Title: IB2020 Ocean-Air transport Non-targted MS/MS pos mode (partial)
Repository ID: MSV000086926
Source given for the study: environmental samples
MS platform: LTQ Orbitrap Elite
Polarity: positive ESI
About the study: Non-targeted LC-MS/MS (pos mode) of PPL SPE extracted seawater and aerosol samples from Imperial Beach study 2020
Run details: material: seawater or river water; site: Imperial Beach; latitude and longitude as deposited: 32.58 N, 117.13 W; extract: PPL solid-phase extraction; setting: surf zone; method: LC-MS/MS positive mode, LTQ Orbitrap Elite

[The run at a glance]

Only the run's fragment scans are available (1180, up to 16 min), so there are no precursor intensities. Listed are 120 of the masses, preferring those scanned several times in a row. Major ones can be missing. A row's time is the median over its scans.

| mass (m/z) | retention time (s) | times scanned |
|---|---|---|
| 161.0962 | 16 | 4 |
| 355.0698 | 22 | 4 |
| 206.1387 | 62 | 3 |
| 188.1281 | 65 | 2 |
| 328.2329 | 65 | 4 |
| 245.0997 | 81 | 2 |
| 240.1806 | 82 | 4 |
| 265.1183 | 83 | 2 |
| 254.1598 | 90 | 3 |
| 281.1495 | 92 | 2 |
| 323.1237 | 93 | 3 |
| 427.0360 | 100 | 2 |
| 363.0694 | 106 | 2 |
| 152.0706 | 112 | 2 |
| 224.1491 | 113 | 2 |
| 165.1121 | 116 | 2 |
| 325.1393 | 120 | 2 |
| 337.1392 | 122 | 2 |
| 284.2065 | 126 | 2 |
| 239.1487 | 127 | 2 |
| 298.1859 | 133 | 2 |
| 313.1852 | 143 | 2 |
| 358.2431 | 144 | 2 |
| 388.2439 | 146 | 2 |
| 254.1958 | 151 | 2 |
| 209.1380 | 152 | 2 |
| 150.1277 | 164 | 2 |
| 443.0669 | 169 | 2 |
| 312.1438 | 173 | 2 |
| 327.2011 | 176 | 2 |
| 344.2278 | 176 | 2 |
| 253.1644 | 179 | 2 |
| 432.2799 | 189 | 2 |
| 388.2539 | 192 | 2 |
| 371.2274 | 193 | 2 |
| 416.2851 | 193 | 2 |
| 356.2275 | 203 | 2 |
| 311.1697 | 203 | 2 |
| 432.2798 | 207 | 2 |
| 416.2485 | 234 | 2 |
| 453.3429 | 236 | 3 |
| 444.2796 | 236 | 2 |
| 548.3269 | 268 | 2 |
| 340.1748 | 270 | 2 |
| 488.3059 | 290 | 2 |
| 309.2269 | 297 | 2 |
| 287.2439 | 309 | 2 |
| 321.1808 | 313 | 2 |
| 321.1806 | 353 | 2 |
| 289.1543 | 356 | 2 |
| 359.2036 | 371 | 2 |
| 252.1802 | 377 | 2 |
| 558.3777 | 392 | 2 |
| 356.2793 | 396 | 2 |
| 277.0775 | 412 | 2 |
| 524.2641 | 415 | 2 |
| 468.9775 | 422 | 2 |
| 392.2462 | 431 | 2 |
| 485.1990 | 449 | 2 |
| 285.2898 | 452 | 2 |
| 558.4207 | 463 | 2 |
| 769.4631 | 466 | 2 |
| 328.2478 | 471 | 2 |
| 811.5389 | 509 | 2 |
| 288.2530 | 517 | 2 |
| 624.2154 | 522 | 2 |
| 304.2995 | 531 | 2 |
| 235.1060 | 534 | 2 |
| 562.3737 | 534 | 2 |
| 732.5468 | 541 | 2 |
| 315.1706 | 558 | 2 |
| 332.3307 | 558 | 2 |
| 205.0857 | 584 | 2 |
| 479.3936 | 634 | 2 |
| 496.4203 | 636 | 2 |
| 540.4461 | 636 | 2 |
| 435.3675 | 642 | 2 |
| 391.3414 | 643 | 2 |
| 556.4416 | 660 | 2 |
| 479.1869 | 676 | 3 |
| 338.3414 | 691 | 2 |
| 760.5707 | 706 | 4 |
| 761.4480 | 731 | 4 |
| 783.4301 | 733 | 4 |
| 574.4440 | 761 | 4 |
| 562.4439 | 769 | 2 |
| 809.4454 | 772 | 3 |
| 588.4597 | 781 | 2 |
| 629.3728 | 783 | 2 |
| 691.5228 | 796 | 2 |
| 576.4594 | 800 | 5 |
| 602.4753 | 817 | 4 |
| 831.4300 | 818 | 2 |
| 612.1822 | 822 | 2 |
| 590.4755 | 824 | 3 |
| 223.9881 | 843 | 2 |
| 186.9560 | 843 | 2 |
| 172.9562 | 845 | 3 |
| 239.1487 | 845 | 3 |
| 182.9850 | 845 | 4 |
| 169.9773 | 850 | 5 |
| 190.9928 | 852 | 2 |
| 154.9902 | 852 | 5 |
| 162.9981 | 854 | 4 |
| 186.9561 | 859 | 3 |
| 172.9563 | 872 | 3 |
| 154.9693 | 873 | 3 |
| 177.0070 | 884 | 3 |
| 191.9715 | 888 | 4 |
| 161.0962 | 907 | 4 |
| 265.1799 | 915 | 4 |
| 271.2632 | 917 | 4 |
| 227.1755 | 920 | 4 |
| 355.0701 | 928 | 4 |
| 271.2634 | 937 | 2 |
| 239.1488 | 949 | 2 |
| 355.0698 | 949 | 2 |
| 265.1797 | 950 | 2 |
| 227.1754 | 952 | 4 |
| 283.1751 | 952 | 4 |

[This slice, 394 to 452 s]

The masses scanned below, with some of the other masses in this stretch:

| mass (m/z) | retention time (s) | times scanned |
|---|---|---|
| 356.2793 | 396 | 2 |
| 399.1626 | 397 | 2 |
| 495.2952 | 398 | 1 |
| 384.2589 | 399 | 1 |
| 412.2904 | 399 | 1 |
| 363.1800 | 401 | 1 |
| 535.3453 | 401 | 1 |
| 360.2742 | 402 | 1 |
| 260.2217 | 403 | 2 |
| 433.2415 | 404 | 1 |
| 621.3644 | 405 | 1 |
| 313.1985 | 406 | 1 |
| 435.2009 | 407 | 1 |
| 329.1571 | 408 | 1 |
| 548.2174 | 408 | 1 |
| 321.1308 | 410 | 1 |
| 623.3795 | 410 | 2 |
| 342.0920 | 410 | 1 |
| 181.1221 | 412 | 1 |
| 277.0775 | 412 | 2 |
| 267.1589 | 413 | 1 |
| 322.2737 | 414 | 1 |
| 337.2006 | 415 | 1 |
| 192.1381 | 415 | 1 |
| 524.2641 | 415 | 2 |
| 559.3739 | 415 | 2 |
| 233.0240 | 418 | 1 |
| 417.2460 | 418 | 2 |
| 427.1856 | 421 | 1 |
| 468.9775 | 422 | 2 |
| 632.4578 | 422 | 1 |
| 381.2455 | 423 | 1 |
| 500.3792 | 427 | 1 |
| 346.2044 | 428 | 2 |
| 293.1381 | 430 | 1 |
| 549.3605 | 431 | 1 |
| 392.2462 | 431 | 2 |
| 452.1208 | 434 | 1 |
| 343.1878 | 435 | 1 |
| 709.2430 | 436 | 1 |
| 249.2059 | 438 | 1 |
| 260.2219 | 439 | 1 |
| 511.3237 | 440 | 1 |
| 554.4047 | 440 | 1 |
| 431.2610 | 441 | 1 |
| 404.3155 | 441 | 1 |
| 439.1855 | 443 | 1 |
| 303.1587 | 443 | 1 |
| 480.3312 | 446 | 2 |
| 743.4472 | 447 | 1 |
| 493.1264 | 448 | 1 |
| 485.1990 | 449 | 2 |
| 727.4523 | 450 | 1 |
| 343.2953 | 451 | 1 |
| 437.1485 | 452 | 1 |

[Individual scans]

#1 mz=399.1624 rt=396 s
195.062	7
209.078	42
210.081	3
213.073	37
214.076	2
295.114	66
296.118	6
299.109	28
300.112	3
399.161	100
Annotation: Likely formula C17H28O9 ([M+Na]+, ion C17H28NaO9+).
Fragment ions: 399.161 = C17H28NaO9+ precursor; 299.109 = C12H20NaO7+; 295.114 = C13H20NaO6+; 213.073 = C8H14NaO5+; 209.078 = C9H14NaO4+; 195.062 = C8H12NaO4+
Ranked candidates for C17H28O9 [M+Na]+: 0.20 COC(=O)CC(C)OC(=O)CC(C)OC(=O)CC(C)OC(=O)CC(C)O (in silico); 0.80 something else

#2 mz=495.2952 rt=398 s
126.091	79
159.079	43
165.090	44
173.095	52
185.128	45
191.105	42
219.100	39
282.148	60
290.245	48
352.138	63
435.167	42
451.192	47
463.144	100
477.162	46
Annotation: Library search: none. No formula scored well. By mass alone: 173.095 C12H13O+, 165.090 C10H13O2+, 126.091 C7H12NO+.

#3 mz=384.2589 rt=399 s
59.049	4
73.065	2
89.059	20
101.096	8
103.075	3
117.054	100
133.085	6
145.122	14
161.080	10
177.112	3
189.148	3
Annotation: [M+NH4]+ of C17H34O8, probably CCCCOCCOCCOCCOCCOCCOCC(=O)OC.
Fragment ions: 161.080 = C7H13O4+ (*CCOCCOCC(=O)OC); 145.122 = C8H17O2+ (*CCOCCOCCCC); 133.085 = C6H13O3+; 117.054 = C5H9O3+ (*CCOCC(=O)OC); 101.096 = C6H13O+ (*CCOCCCC); 89.059 = C4H9O2+; 59.049 = C3H7O+
Ranked candidates for C17H34O8 [M+NH4]+: 0.74 CCCCOCCOCCOCCOCCOCCOCC(=O)OC; 0.26 something else

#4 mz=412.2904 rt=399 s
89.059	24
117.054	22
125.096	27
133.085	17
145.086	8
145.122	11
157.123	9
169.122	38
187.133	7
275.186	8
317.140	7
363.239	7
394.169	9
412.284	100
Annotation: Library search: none. Ranked ion formulas (unconfirmed): C19H42NO8+ 0.26. By mass alone: 169.122 C10H17O2+, 145.122 C8H17O2+, 133.085 C6H13O3+, 125.096 C8H13O+, 117.054 C5H9O3+, 89.059 C4H9O2+. Often a marker: 133.085 (polyethylene glycol unit), 89.059 (polyethylene glycol unit); isomers are possible.

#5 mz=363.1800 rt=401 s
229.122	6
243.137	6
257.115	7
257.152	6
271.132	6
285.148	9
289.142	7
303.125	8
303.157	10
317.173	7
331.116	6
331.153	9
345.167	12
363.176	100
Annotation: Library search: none. No formula scored well. Precursor loses H2O to 345.167, CH4O to 331.153, CH2O2 to 317.173, C2H4O2 to 303.157.

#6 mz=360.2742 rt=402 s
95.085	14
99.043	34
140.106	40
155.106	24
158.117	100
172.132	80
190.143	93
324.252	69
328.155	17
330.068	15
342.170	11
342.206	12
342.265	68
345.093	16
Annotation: Likely formula C19H37NO5 ([M+H]+, ion C19H38NO5+).
Fragment ions: 324.252 = C19H34NO3+ loss of 2 H2O; 190.143 = C9H20NO3+; 172.132 = C9H18NO2+; 158.117 = C8H16NO2+; 155.106 = C9H15O2+; 140.106 = C8H14NO+; 99.043 = C5H7O2+; 95.085 = C7H11+

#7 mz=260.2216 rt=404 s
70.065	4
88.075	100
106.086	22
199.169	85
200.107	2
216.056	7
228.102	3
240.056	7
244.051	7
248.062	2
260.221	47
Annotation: Likely formula C14H29NO3 ([M+H]+, ion C14H30NO3+).
Fragment ions: 260.221 = C14H30NO3+ precursor; 199.169 = C12H23O2+ loss of C2H7NO; 106.086 = C4H12NO2+; 88.075 = C4H10NO+

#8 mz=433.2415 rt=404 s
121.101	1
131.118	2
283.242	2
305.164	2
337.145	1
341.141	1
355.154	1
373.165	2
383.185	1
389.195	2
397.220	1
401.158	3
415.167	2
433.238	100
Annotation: Best ion formula, uncertain: C19H38NaO9+. Another ion of the same compound would help confirm this.

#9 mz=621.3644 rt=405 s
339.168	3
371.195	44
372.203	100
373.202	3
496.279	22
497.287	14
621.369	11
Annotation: Likely formula C35H48N4O6 ([M+H]+, ion C35H49N4O6+). Class: Tetrapyrroles and derivatives.
Fragment ions: 621.369 = C35H49N4O6+ precursor; 497.287 = C30H41O6+; 496.279 = C28H38N3O5+; 372.203 = C21H28N2O4+•; 371.195 = C21H27N2O4+
Ranked candidates for C35H48N4O6 [M+H]+: 0.18 CCC1=C(C)C(Cc2[nH]c(C=C3N=C(CC4NC(=O)C(C)C4CC)C(C)=C3CCC(=O)OC)c(CCC(=O)OC)c2C)NC1=O (in silico); 0.82 something else

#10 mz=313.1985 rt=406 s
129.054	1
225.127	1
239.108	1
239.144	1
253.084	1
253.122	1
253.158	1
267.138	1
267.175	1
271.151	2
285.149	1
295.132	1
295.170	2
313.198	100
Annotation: The ion is C15H30NaO5+. This scan alone may not settle the call.

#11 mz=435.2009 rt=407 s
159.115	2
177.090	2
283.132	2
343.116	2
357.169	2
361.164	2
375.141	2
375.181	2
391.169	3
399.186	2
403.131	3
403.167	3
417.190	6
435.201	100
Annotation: The ion is C23H31O8+.
Fragment ions: 435.201 = C23H31O8+ precursor; 417.190 = C23H29O7+ loss of H2O; 357.169 = C21H25O5+ loss of C2H6O3; 283.132 = C18H19O3+; 177.090 = C11H13O2+; 159.115 = C12H15+

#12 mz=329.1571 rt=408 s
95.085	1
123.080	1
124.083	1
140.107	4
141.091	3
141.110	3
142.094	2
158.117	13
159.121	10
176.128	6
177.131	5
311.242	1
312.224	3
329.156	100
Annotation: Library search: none. No formula scored well. By mass alone: 158.117 C8H16NO2+, 141.091 C8H13O2+, 140.107 C8H14NO+, 123.080 C8H11O+, 95.085 C7H11+.

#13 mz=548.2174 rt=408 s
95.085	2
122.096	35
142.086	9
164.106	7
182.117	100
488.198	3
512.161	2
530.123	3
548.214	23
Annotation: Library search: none. Ranked ion formulas (unconfirmed): C20H38NO16+ 0.45. By mass alone: 164.106 C10H14NO+, 142.086 C7H12NO2+, 122.096 C8H12N+.

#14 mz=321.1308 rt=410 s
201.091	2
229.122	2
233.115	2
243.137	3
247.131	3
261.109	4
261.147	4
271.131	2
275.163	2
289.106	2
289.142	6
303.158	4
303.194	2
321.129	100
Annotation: Probably not a sample metabolite as such: calcium adduct ion, CaC15H25N2OS+.

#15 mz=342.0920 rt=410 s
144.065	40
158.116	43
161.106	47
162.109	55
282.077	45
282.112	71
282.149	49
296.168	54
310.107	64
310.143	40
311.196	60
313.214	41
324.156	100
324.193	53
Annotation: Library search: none. No formula scored well. By mass alone: 144.065 C6H10NO3+.

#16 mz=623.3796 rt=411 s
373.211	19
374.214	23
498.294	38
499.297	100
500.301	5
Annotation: Best ion formula, uncertain: C35H51N4O6+.

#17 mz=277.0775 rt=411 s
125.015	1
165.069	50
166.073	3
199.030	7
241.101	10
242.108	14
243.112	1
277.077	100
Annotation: The ion is C19H14Cl+. Class: Triphenyl compounds.
Fragment ions: 277.077 = C19H14Cl+ precursor; 242.108 = C19H14+•; 241.101 = C19H13+ loss of HCl; 199.030 = C13H8Cl+ loss of C6H6; 165.069 = C13H9+

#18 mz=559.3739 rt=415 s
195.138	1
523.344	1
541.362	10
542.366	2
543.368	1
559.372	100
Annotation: Best ion formula, uncertain: C32H51N2O6+.
Fragment ions: 559.372 = C32H51N2O6+ precursor; 541.362 = C32H49N2O5+ loss of H2O; 195.138 = C12H19O2+
Ranked candidates for C32H50N2O6 [M+H]+: 0.12 CC1CC(C)CC(C)C(O)C(C#N)=CC=CCC(C2CCCC2C(=O)N2CCOCC2)OC(=O)CC(O)C(C)C1; 0.04 CC1(C)CC(C(CC(=O)O)NC(=O)CON=C2C=C3CCC4C(CCC5(C)C4CCC5(C)O)C3(C)CC2)CCO1; 0.84 something else

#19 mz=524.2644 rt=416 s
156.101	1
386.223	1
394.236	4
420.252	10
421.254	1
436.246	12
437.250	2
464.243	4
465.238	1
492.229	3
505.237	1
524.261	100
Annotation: Best ion formula, uncertain: C30H38NO7+.
Fragment ions: 524.261 = C30H38NO7+ precursor; 464.243 = C28H34NO5+ loss of C2H4O2; 436.246 = C27H34NO4+ loss of C3H4O3; 420.252 = C27H34NO3+; 394.236 = C25H32NO3+; 156.101 = C8H14NO2+

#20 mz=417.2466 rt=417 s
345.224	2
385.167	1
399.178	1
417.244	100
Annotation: Best ion formula, uncertain: C20H34N4NaO4+.
Fragment ions: 417.244 = C20H34N4NaO4+ precursor; 345.224 = C17H30N4NaO2+ loss of C3H4O2

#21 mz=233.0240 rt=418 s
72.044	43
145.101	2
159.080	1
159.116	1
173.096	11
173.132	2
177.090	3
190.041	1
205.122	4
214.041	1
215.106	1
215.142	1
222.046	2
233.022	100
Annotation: [M+H]+ of C9H10Cl2N2O, probably Diuron, CN(C)C(=O)Nc1ccc(Cl)c(Cl)c1.
Fragment ions: 233.022 = C9H11Cl2N2O+ precursor; 72.044 = C3H6NO+
Ranked candidates for C9H10Cl2N2O [M+H]+: 0.88 Diuron, CN(C)C(=O)Nc1ccc(Cl)c(Cl)c1; 0.12 something else

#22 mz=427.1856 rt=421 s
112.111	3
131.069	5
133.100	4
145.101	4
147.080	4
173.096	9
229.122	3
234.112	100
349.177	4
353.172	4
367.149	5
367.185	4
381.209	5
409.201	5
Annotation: Best ion formula, uncertain: C23H27N2O6+.
Fragment ions: 234.112 = C13H16NO3+; 173.096 = C12H13O+; 147.080 = C10H11O+; 145.101 = C11H13+; 131.069 = C6H11O3+

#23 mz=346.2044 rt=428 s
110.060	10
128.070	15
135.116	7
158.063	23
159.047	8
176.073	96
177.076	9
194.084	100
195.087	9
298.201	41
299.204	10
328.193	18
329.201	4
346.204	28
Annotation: Best ion formula, uncertain: C17H32NO4S+.
Fragment ions: 346.204 = C17H32NO4S+ precursor; 328.193 = C17H30NO3S+ loss of H2O; 298.201 = C16H28NO4+ loss of CH4S; 194.084 = C7H16NO3S+; 176.073 = C7H14NO2S+; 159.047 = C7H11O2S+; 158.063 = C7H12NOS+; 135.116 = C10H15+; 128.070 = C6H10NO2+; 110.060 = C6H8NO+

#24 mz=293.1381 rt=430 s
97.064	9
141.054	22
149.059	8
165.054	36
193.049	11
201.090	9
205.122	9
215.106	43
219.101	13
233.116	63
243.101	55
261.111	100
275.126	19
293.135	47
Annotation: The ion is C16H21O5+.
Fragment ions: 293.135 = C16H21O5+ precursor; 275.126 = C16H19O4+ loss of H2O; 261.111 = C15H17O4+ loss of CH4O; 243.101 = C15H15O3+; 233.116 = C14H17O3+ loss of C2H4O2; 219.101 = C13H15O3+ loss of C3H6O2; 215.106 = C14H15O2+ loss of C2H6O3; 205.122 = C13H17O2+ loss of C3H4O3; 201.090 = C13H13O2+ loss of C3H8O3; 193.049 = C10H9O4+; 165.054 = C9H9O3+; 149.059 = C9H9O2+; 141.054 = C7H9O3+; 97.064 = C6H9O+

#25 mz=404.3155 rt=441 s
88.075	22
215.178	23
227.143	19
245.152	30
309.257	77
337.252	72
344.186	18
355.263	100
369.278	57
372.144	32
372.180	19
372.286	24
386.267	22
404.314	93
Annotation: The ion is C25H42NO3+. Class: Steroids and steroid derivatives.
Fragment ions: 404.314 = C25H42NO3+ precursor; 369.278 = C25H37O2+ loss of H2O + NH3; 355.263 = C24H35O2+; 337.252 = C24H33O+; 309.257 = C23H33+; 245.152 = C16H21O2+; 215.178 = C16H23+; 88.075 = C4H10NO+

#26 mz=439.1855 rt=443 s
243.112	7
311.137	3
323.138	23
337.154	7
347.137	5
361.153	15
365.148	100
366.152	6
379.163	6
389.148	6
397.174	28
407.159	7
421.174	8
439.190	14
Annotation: Likely formula C24H26N2O6 ([M+H]+, ion C24H27N2O6+).
Fragment ions: 421.174 = C24H25N2O5+ loss of H2O; 407.159 = C23H23N2O5+ loss of CH4O; 397.174 = C22H25N2O5+ loss of C2H2O; 389.148 = C23H21N2O4+; 379.163 = C22H23N2O4+ loss of C2H4O2; 365.148 = C21H21N2O4+ loss of C3H6O2; 361.153 = C22H21N2O3+ loss of C2H6O3; 347.137 = C21H19N2O3+ loss of C3H8O3; 337.154 = C20H21N2O3+; 323.138 = C19H19N2O3+; 243.112 = C14H15N2O2+

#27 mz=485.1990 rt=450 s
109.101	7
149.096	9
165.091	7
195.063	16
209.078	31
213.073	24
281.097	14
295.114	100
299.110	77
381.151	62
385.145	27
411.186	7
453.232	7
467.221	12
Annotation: Likely formula C21H34O11 ([M+Na]+, ion C21H34NaO11+). Class: Carboxylic acids and derivatives.
Fragment ions: 385.145 = C16H26NaO9+; 381.151 = C17H26NaO8+; 299.110 = C12H20NaO7+; 295.114 = C13H20NaO6+; 209.078 = C9H14NaO4+; 195.063 = C8H12NaO4+; 165.091 = C10H13O2+; 149.096 = C10H13O+; 109.101 = C8H13+
Ranked candidates for C21H34O11 [M+Na]+: 0.23 COC(=O)CC(C)OC(=O)CC(C)OC(=O)CC(C)OC(=O)CC(C)OC(=O)CC(C)O (in silico); 0.77 something else

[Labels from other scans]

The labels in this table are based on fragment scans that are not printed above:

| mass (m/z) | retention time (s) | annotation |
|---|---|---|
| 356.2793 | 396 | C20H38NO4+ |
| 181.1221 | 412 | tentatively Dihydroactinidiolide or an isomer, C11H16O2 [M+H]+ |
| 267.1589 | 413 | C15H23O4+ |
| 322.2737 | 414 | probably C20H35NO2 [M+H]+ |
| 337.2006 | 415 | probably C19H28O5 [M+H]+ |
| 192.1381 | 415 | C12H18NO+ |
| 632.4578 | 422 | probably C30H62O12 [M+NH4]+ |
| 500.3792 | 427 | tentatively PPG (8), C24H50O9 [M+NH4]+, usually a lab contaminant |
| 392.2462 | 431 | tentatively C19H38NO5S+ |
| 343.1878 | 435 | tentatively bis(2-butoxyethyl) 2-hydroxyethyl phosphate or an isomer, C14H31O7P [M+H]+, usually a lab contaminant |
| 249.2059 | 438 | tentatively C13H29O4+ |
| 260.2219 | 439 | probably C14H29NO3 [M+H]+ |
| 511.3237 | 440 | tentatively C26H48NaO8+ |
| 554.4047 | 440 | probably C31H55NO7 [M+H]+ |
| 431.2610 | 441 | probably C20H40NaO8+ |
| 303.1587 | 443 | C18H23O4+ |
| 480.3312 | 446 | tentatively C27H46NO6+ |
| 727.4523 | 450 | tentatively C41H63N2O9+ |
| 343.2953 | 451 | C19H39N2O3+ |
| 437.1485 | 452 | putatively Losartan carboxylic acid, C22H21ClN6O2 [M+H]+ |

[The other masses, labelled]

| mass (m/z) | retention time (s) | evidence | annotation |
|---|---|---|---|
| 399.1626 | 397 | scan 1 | probably C17H28O9 [M+Na]+ |
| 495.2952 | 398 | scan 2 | no label |
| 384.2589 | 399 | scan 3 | likely CCCCOCCOCCOCCOCCOCCOCC(=O)OC, C17H34O8 [M+NH4]+, usually a lab contaminant |
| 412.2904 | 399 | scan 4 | no label |
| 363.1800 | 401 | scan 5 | no label |
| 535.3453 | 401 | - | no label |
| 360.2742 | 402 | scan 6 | probably C19H37NO5 [M+H]+ |
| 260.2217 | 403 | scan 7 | probably C14H29NO3 [M+H]+ |
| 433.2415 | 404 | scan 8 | tentatively C19H38NaO9+ |
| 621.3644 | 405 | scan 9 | probably C35H48N4O6 [M+H]+ |
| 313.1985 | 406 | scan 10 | probably C15H30NaO5+ |
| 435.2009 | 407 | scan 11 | C23H31O8+ |
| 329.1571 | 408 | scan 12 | no label |
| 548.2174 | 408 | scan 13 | no label |
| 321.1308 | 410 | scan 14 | probably a calcium adduct ion |
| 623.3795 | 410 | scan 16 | tentatively C35H51N4O6+ |
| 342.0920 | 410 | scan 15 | no label |
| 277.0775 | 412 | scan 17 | C19H14Cl+ |
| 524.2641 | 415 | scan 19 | tentatively C30H38NO7+ |
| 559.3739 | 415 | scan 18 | tentatively C32H51N2O6+ |
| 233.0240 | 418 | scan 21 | likely Diuron, C9H10Cl2N2O [M+H]+ |
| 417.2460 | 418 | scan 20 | tentatively C20H34N4NaO4+ |
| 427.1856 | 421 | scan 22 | tentatively C23H27N2O6+ |
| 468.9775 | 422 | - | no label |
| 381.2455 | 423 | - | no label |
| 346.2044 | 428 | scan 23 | tentatively C17H32NO4S+ |
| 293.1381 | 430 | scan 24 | C16H21O5+ |
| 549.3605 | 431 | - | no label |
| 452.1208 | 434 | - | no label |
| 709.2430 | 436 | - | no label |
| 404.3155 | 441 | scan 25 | C25H42NO3+ |
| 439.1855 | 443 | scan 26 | probably C24H26N2O6 [M+H]+ |
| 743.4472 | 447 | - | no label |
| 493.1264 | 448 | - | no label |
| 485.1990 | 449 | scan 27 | probably C21H34O11 [M+Na]+ |